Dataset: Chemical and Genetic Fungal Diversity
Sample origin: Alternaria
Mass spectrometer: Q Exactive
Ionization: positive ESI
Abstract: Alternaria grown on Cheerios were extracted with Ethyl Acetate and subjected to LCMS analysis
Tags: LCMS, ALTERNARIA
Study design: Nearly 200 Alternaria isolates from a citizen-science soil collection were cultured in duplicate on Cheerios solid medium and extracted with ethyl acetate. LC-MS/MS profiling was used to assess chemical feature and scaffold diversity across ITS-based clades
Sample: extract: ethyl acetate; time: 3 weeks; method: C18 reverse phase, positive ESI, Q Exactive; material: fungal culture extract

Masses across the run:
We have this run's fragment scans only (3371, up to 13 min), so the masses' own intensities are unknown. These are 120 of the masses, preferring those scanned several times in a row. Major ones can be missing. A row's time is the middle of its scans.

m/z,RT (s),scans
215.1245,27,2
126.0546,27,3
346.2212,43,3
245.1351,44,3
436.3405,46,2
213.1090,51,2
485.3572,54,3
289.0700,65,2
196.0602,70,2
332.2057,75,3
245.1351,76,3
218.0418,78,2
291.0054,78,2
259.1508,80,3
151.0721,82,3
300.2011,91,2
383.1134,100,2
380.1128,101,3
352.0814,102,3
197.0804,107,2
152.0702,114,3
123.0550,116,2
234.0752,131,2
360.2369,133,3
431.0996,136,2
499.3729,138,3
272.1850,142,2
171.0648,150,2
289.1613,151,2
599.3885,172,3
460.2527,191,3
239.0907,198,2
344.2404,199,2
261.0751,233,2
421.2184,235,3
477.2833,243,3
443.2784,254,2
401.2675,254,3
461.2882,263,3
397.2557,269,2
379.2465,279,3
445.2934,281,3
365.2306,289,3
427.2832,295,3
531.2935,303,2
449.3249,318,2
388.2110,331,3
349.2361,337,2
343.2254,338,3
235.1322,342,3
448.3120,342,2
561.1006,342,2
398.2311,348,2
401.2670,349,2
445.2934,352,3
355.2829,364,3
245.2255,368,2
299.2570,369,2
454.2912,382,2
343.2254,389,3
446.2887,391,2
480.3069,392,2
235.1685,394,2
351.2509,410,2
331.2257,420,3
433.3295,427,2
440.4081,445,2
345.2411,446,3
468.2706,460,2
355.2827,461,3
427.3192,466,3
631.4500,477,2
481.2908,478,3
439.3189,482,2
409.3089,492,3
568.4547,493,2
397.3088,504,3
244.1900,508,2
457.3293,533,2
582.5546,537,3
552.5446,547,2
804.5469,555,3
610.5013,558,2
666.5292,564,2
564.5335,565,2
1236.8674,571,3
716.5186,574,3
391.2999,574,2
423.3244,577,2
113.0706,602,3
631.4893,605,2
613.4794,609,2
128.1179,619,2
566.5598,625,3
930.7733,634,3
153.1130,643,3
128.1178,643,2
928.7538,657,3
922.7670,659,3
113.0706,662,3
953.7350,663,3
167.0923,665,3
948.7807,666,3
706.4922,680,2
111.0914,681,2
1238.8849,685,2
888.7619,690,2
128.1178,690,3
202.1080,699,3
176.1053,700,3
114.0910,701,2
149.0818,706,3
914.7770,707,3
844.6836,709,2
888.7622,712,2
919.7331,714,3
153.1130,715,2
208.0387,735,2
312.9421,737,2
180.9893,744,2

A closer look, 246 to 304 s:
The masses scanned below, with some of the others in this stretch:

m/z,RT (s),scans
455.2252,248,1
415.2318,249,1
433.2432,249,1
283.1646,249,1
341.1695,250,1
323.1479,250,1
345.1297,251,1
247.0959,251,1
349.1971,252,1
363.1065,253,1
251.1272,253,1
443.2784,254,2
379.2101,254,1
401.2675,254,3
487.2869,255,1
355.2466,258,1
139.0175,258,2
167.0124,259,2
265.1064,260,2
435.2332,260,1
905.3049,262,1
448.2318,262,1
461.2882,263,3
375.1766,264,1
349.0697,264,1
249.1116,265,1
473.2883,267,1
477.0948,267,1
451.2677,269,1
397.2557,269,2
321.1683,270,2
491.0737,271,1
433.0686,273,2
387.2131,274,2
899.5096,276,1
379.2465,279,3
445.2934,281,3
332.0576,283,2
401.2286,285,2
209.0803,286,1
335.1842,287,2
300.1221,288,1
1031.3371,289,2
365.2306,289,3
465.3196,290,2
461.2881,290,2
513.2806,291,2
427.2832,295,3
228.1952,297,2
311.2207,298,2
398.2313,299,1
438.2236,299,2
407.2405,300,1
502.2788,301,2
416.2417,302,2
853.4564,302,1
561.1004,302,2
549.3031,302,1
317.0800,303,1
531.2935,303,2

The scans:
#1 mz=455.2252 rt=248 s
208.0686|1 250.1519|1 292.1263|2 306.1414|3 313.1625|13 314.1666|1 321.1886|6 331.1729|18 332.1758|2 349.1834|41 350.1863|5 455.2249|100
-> Tentatively CC(C)CC1NC(=O)C(C)N(C)C(=O)CNC(=O)C(C(O)c2ccccc2)N(C)C1=O or a related isomer (C22H32N4O5, [M+Na]+). (p = 0.52).
Annotated peaks:
455.2249 C22H32N4NaO5+ (precursor)
349.1834 C15H26N4NaO4+ (loss of C7H6O)
331.1729 C15H24N4NaO3+ (loss of C7H8O2)
321.1886 C14H26N4NaO3+ (loss of C8H6O2)
313.1625 C15H22N4NaO2+ (loss of C7H10O3)
306.1414 C13H21N3NaO4+ (loss of C9H11NO)

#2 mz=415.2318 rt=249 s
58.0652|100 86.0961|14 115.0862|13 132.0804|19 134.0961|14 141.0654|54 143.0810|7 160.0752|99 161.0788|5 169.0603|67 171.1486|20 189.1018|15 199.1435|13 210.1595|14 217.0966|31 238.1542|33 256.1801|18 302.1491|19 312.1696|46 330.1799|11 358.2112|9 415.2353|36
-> Tentatively Tentoxin, CC(C)CC1NC(=O)C(C)N(C)C(=O)CNC(=O)C(=Cc2ccccc2)N(C)C1=O or a related isomer (C22H30N4O4, [M+H]+). (p = 0.67).
Annotated peaks:
415.2353 C22H31N4O4+ (precursor)
358.2112 C20H28N3O3+ (loss of C2H3NO)
330.1799 C18H24N3O3+ (loss of C4H7NO)
312.1696 C18H22N3O2+ (loss of C4H9NO2)
302.1491 C16H20N3O3+ (loss of C6H11NO)
256.1801 C16H22N3+ (loss of C6H9NO4)
238.1542 C12H20N3O2+ (loss of C10H11NO2)
217.0966 C12H13N2O2+ (loss of C10H18N2O2)
210.1595 C11H20N3O+
199.1435 C10H19N2O2+
189.1018 C11H13N2O+
171.1486 C9H19N2O+
169.0603 C7H9N2O3+
160.0752 C10H10NO+
143.0810 C6H11N2O2+
141.0654 C6H9N2O2+
134.0961 C9H12N+
132.0804 C9H10N+
115.0862 C5H11N2O+
86.0961 C5H12N+
58.0652 C3H8N+

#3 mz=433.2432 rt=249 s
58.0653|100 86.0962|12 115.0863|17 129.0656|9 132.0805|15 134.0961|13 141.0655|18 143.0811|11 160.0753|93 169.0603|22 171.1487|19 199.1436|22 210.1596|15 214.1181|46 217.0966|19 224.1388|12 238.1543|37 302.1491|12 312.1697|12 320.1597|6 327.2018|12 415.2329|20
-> Elutes with scan 1, and together they fit one molecule, C22H32N4O5, as [M+Na]+ there and [M+H]+ here. Tentatively CC(C)CC1NC(=O)C(C)N(C)C(=O)CNC(=O)C(C(O)c2ccccc2)N(C)C1=O or a related isomer (C22H32N4O5, [M+H]+). (p = 0.66). Likely class: Carboxylic acids and derivatives.
Annotated peaks:
415.2329 C22H31N4O4+ (loss of H2O)
327.2018 C15H27N4O4+ (loss of C7H6O)
320.1597 C16H22N3O4+ (loss of C6H11NO)
312.1697 C18H22N3O2+ (loss of C4H11NO3)
302.1491 C16H20N3O3+ (loss of C6H13NO2)
238.1543 C12H20N3O2+ (loss of C10H13NO3)
224.1388 C11H18N3O2+
217.0966 C12H13N2O2+
214.1181 C9H16N3O3+
210.1596 C11H20N3O+
199.1436 C10H19N2O2+
171.1487 C9H19N2O+
169.0603 C7H9N2O3+
160.0753 C10H10NO+
143.0811 C6H11N2O2+
141.0655 C6H9N2O2+
134.0961 C9H12N+
132.0805 C9H10N+
129.0656 C5H9N2O2+
115.0863 C5H11N2O+
86.0962 C5H12N+
58.0653 C3H8N+

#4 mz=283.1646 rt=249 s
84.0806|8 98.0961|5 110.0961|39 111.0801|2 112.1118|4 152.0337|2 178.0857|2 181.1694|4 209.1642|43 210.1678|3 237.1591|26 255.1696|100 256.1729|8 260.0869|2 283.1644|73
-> Ion C14H23N2O4+, likely [M+H]+ of C14H22N2O4; structure open. (p = 0.86). Likely class: Carboxylic acids and derivatives.
Annotated peaks:
283.1644 C14H23N2O4+ (precursor)
255.1696 C13H23N2O3+ (loss of CO)
237.1591 C13H21N2O2+ (loss of CH2O2)
209.1642 C12H21N2O+ (loss of C2H2O3)
181.1694 C11H21N2+ (loss of C3H2O4)
112.1118 C7H14N+ (loss of C7H9NO4)
110.0961 C7H12N+ (loss of C7H11NO4)
98.0961 C6H12N+ (loss of C8H11NO4)
84.0806 C5H10N+ (loss of C9H13NO4)

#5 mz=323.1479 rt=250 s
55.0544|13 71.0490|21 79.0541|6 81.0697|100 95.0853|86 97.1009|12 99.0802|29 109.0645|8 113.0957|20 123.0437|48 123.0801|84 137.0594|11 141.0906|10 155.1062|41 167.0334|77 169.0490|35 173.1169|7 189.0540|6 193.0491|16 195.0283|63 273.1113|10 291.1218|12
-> [M+H]+ of C17H22O6; best candidate, uncertain: COC1CCCC(C)OC(=O)Cc2cc(O)cc(O)c2C(=O)C1. (p = 0.58).
Annotated peaks:
291.1218 C16H19O5+ (loss of CH4O)
273.1113 C16H17O4+
195.0283 C9H7O5+ (loss of C8H16O)
193.0491 C10H9O4+ (loss of C7H14O2)
189.0540 C11H9O3+ (loss of C6H14O3)
173.1169 C9H17O3+ (loss of C8H6O3)
169.0490 C8H9O4+ (loss of C9H14O2)
167.0334 C8H7O4+ (loss of C9H16O2)
155.1062 C9H15O2+ (loss of C8H8O4)
141.0906 C8H13O2+ (loss of C9H10O4)
137.0594 C8H9O2+ (loss of C9H14O4)
123.0801 C8H11O+
123.0437 C7H7O2+
113.0957 C7H13O+
109.0645 C7H9O+
99.0802 C6H11O+
97.1009 C7H13+
95.0853 C7H11+
81.0697 C6H9+
79.0541 C6H7+
71.0490 C4H7O+
55.0544 C4H7+
Chance of each structure for C17H22O6 [M+H]+:
COC1CCCC(C)OC(=O)Cc2cc(O)cc(O)c2C(=O)C1, p=0.58
COC1CCC(=O)c2c(O)cc(O)cc2CC(=O)OC(C)CC1, p=0.05
none of these, p=0.37

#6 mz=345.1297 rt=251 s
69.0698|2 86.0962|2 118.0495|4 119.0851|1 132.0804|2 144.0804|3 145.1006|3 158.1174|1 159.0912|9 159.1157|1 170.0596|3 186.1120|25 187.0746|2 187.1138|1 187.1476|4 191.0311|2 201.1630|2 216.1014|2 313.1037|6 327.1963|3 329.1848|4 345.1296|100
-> Comes out with scan 5, and together they fit one molecule, C17H22O6, as [M+H]+ there and [M+Na]+ here. That would make the ion C17H22NaO6+.

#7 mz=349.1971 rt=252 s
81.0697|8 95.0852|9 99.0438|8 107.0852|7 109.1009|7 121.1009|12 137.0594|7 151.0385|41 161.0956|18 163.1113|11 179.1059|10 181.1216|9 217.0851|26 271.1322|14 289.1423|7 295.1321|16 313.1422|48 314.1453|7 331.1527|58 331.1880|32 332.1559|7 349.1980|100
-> Ion C18H30NaO5+, likely [M+Na]+ of C18H30O5; structure open.

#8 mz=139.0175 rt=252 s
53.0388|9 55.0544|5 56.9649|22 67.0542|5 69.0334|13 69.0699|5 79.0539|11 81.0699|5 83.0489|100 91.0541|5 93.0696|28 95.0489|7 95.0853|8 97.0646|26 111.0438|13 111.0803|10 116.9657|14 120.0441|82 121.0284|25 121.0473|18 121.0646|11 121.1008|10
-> Reads as calcium adduct ion (CaC4H7N2O+). This scan alone may not settle the call. (p = 0.77)

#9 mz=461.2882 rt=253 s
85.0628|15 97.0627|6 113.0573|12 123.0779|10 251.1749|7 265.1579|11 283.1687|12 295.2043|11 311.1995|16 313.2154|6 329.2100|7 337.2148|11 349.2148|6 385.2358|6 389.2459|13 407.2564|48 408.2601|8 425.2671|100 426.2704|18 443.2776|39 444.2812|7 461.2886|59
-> Ion C27H41O6+, likely [M+H]+ of C27H40O6; structure open. (p = 0.79).
Annotated peaks:
461.2886 C27H41O6+ (precursor)
443.2776 C27H39O5+ (loss of H2O)
425.2671 C27H37O4+ (loss of 2 H2O)
407.2564 C27H35O3+ (loss of 3 H2O)
389.2459 C27H33O2+
385.2358 C24H33O4+ (loss of C3H8O2)
349.2148 C24H29O2+
329.2100 C21H29O3+ (loss of C6H12O3)
313.2154 C21H29O2+ (loss of C6H12O4)
311.1995 C21H27O2+ (loss of C6H14O4)
295.2043 C21H27O+ (loss of C6H14O5)
283.1687 C19H23O2+ (loss of C8H18O4)

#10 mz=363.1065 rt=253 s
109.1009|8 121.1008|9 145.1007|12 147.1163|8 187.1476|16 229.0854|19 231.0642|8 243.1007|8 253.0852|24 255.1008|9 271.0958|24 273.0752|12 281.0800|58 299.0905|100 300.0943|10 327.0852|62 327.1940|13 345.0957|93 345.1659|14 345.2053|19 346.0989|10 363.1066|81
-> Ion C18H19O8+, likely [M+H]+ of C18H18O8; structure open. (p = 0.98).
Annotated peaks:
363.1066 C18H19O8+ (precursor)
345.0957 C18H17O7+ (loss of H2O)
327.0852 C18H15O6+ (loss of 2 H2O)
299.0905 C17H15O5+ (loss of CH2O2 + H2O)
281.0800 C17H13O4+
273.0752 C15H13O5+ (loss of C3H6O3)
271.0958 C16H15O4+ (loss of C2H4O4)
255.1008 C16H15O3+ (loss of C2H4O5)
253.0852 C16H13O3+ (loss of C2H6O5)
243.1007 C15H15O3+ (loss of C3H4O5)
231.0642 C13H11O4+ (loss of C5H8O4)
229.0854 C14H13O3+ (loss of C4H6O5)
147.1163 C11H15+
145.1007 C11H13+
109.1009 C8H13+

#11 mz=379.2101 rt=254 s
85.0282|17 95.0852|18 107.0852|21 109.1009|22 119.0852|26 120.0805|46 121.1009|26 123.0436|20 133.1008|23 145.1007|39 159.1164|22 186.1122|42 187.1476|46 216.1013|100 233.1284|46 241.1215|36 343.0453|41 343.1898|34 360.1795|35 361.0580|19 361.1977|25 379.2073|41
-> Losses from the precursor: 2 H2O to 343.1898. Low-mass fragments fit 159.1164 C12H15+, 145.1007 C11H13+, 133.1008 C10H13+, 123.0436 C7H7O2+, 120.0805 C8H10N+, 119.0852 C9H11+, 109.1009 C8H13+, 107.0852 C8H11+, 95.0852 C7H11+, 85.0282 C4H5O2+. No formula scored well. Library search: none.

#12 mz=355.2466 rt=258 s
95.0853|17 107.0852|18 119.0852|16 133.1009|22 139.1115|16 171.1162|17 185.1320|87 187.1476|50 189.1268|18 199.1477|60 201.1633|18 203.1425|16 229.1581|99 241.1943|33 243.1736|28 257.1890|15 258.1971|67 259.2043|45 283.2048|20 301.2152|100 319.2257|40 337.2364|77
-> Ion C20H35O5+, likely [M+H]+ of C20H34O5; structure open. (p = 0.95).
Annotated peaks:
337.2364 C20H33O4+ (loss of H2O)
319.2257 C20H31O3+ (loss of 2 H2O)
301.2152 C20H29O2+ (loss of 3 H2O)
283.2048 C20H27O+
259.2043 C18H27O+
258.1971 C18H26O+•
257.1890 C18H25O+
243.1736 C17H23O+
241.1943 C18H25+
189.1268 C13H17O+
187.1476 C14H19+
185.1320 C14H17+
171.1162 C13H15+
139.1115 C9H15O+
133.1009 C10H13+
119.0852 C9H11+
107.0852 C8H11+
95.0853 C7H11+

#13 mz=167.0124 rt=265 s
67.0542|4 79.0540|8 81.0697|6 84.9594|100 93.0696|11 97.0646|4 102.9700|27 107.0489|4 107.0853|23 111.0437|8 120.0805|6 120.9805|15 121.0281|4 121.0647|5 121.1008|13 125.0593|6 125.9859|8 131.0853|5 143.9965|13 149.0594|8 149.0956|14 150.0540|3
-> Likely inorganic or metal-containing ion. This scan alone may not settle the call. (p = 0.78)

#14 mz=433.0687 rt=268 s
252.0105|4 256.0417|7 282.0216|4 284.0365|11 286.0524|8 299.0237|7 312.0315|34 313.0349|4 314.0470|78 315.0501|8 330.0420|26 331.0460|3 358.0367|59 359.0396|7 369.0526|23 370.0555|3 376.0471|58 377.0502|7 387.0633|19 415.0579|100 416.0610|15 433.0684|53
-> Reads as iron adduct ion (FeC18H21N2O7+). (p = 0.57)

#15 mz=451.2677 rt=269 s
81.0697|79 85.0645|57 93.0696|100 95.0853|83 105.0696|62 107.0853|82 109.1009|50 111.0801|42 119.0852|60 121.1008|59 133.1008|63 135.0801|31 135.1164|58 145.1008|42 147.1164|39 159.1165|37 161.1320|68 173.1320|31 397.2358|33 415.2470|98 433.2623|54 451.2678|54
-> Ion C25H39O7+, likely [M+H]+ of C25H38O7; structure open. (p = 0.75).
Annotated peaks:
451.2678 C25H39O7+ (precursor)
415.2470 C25H35O5+ (loss of 2 H2O)
397.2358 C25H33O4+ (loss of 3 H2O)
173.1320 C13H17+
161.1320 C12H17+
159.1165 C12H15+
147.1164 C11H15+
145.1008 C11H13+
135.1164 C10H15+
135.0801 C9H11O+
133.1008 C10H13+
119.0852 C9H11+
111.0801 C7H11O+
109.1009 C8H13+
107.0853 C8H11+
105.0696 C8H9+
95.0853 C7H11+
93.0696 C7H9+
85.0645 C5H9O+
81.0697 C6H9+

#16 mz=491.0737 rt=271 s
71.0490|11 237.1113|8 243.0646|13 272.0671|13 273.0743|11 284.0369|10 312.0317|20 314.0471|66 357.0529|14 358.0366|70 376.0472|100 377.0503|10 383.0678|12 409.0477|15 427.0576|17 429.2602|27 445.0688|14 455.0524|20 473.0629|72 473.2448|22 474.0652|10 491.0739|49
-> Losses from the precursor: H2O to 473.0629, 2 H2O to 455.0524, CH2O2 to 445.0688, CH2O2 + H2O to 427.0576. Low-mass fragments fit 71.0490 C4H7O+. Candidate ion formulas, none certain: C21H19N2O10S+ 0.41. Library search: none.

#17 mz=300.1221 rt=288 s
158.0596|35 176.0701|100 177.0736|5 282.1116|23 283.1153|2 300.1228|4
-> Ion C17H18NO4+, likely [M+H]+ of C17H17NO4; structure open. (p = 0.92).
Annotated peaks:
300.1228 C17H18NO4+ (precursor)
282.1116 C17H16NO3+ (loss of H2O)
176.0701 C10H10NO2+ (loss of C7H8O2)
158.0596 C10H8NO+ (loss of C7H10O3)

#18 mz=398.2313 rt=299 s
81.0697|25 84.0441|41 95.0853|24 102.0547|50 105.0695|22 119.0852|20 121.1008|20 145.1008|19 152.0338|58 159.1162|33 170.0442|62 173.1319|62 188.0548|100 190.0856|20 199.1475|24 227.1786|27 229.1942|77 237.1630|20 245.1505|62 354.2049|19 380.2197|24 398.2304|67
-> Ion C24H32NO4+, likely [M+H]+ of C24H31NO4; structure open. (p = 0.91).
Annotated peaks:
398.2304 C24H32NO4+ (precursor)
380.2197 C24H30NO3+ (loss of H2O)
354.2049 C22H28NO3+ (loss of C2H4O)
237.1630 C18H21+ (loss of C6H11NO4)
229.1942 C17H25+ (loss of C7H7NO4)
227.1786 C17H23+ (loss of C7H9NO4)
199.1475 C15H19+ (loss of C9H13NO4)
190.0856 C11H12NO2+
173.1319 C13H17+
170.0442 C7H8NO4+
159.1162 C12H15+
152.0338 C7H6NO3+
145.1008 C11H13+
119.0852 C9H11+
105.0695 C8H9+
102.0547 C4H8NO2+
95.0853 C7H11+
84.0441 C4H6NO+
81.0697 C6H9+
Chance of each structure for C24H31NO4 [M+H]+:
Altercrasin E, CC=CC1C=C2C=CC3CC(C)CCC3C2(C)C(=O)C12C(=O)NC(C(C)O)C2=O, p=0.15
CC=CC=CC1C=CC2CC(C)C=CC2C1(C)C(O)=C1C(=O)NC(C(C)O)C1=O (in silico), p=0.10
none of these, p=0.75

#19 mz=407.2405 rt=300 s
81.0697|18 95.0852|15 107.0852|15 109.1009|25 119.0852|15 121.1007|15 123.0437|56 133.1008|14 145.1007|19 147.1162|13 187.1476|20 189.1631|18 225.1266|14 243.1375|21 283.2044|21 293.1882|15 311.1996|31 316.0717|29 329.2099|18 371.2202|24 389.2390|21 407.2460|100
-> Losses from the precursor: 2 H2O to 371.2202. Low-mass fragments fit 147.1162 C11H15+, 145.1007 C11H13+, 133.1008 C10H13+, 123.0437 C7H7O2+, 119.0852 C9H11+, 109.1009 C8H13+, 107.0852 C8H11+, 95.0852 C7H11+, 81.0697 C6H9+. No formula scored well. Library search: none.

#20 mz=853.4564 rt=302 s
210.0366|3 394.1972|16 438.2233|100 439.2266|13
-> Best ion formula, uncertain: C48H66N2NaO10+. This ion alone may not settle the call. (p = 0.78).
Annotated peaks:
438.2233 C24H33NNaO5+
394.1972 C22H29NNaO4+

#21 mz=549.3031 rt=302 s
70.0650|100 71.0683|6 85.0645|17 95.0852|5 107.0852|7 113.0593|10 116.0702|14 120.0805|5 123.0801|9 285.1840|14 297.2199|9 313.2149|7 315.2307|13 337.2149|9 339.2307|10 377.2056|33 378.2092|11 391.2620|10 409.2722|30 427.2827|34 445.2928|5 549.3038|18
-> Low-mass fragments fit 123.0801 C8H11O+, 120.0805 C8H10N+, 116.0702 C5H10NO2+, 113.0593 C6H9O2+, 107.0852 C8H11+, 95.0852 C7H11+, 85.0645 C5H9O+, 70.0650 C4H8N+. Candidate ion formulas, none certain: C29H42N4NaO5+ 0.14. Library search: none.

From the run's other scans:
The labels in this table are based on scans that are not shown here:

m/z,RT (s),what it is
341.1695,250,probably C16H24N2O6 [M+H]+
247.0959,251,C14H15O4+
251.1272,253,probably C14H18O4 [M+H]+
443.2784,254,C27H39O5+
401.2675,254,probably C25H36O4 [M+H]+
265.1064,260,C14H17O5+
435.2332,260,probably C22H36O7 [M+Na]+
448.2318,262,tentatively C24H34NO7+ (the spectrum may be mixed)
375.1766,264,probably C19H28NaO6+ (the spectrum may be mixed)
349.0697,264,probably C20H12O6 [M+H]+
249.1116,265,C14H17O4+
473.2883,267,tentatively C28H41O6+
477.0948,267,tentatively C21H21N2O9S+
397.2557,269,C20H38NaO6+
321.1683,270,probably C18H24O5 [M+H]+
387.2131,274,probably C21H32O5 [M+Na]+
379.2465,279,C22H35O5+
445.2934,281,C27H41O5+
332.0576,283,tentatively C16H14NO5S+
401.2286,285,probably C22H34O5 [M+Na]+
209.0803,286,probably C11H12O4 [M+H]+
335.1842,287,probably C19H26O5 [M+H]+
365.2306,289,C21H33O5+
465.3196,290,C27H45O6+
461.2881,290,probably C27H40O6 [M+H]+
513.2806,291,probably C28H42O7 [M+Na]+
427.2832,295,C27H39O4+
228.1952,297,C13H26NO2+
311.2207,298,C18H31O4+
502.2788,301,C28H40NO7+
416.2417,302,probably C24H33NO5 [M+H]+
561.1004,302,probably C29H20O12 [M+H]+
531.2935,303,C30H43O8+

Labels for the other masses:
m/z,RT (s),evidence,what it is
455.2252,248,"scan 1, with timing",probably [M+Na]+ of the molecule that gives 433.2432 (C22H32N4O5)
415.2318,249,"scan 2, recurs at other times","tentatively Tentoxin or an isomer, C22H30N4O4 [M+H]+ (perhaps background, or a peak's tail)"
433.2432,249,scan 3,"tentatively CC(C)CC1NC(=O)C(C)N(C)C(=O)CNC(=O)C(C(O)c2ccccc2)N(C)C1=O or an isomer, C22H32N4O5 [M+H]+"
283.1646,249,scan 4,probably C14H22N2O4 [M+H]+
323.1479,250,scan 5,"tentatively COC1CCCC(C)OC(=O)Cc2cc(O)cc(O)c2C(=O)C1, C17H22O6 [M+H]+"
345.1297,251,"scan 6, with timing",probably [M+Na]+ of the molecule that gives 323.1479 (tentatively COC1CCCC(C)OC(=O)Cc2cc(O)cc(O)c2C(=O)C1)
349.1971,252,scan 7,probably C18H30O5 [M+Na]+
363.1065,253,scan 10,probably C18H18O8 [M+H]+
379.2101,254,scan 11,no label
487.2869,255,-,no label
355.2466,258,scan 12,probably C20H34O5 [M+H]+
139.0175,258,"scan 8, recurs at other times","probably a calcium adduct ion (perhaps background, or a peak's tail)"
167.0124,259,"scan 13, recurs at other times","probably an inorganic or metal-containing ion (perhaps background, or a peak's tail)"
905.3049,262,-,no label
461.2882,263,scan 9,probably C27H40O6 [M+H]+
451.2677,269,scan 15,probably C25H38O7 [M+H]+
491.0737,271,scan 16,no label
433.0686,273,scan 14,probably an iron adduct ion
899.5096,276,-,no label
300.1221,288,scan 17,probably C17H17NO4 [M+H]+
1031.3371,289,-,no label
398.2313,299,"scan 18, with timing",probably [M+H-H2O]+ of the molecule that gives 416.2417 (C24H33NO5)
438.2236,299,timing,probably [M+Na]+ of the molecule that gives 416.2417 (C24H33NO5)
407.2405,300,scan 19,no label
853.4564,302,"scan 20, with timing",probably [2M+Na]+ of the molecule that gives 416.2417 (C24H33NO5)
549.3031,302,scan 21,no label
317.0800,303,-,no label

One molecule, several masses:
- At 249 s, 2 masses probably come from one molecule, tentatively CC(C)CC1NC(=O)C(C)N(C)C(=O)CNC(=O)C(C(O)c2ccccc2)N(C)C1=O or an isomer (C22H32N4O5): 433.2432 [M+H]+ and 455.2252 [M+Na]+.
- At 250 s, 2 masses probably come from one molecule, tentatively COC1CCCC(C)OC(=O)Cc2cc(O)cc(O)c2C(=O)C1 (C17H22O6): 323.1479 [M+H]+ and 345.1297 [M+Na]+.
- At 302 s, 4 masses probably come from one molecule, C24H33NO5: 416.2417 [M+H]+, 438.2236 [M+Na]+, 398.2313 [M+H-H2O]+ and 853.4564 [2M+Na]+.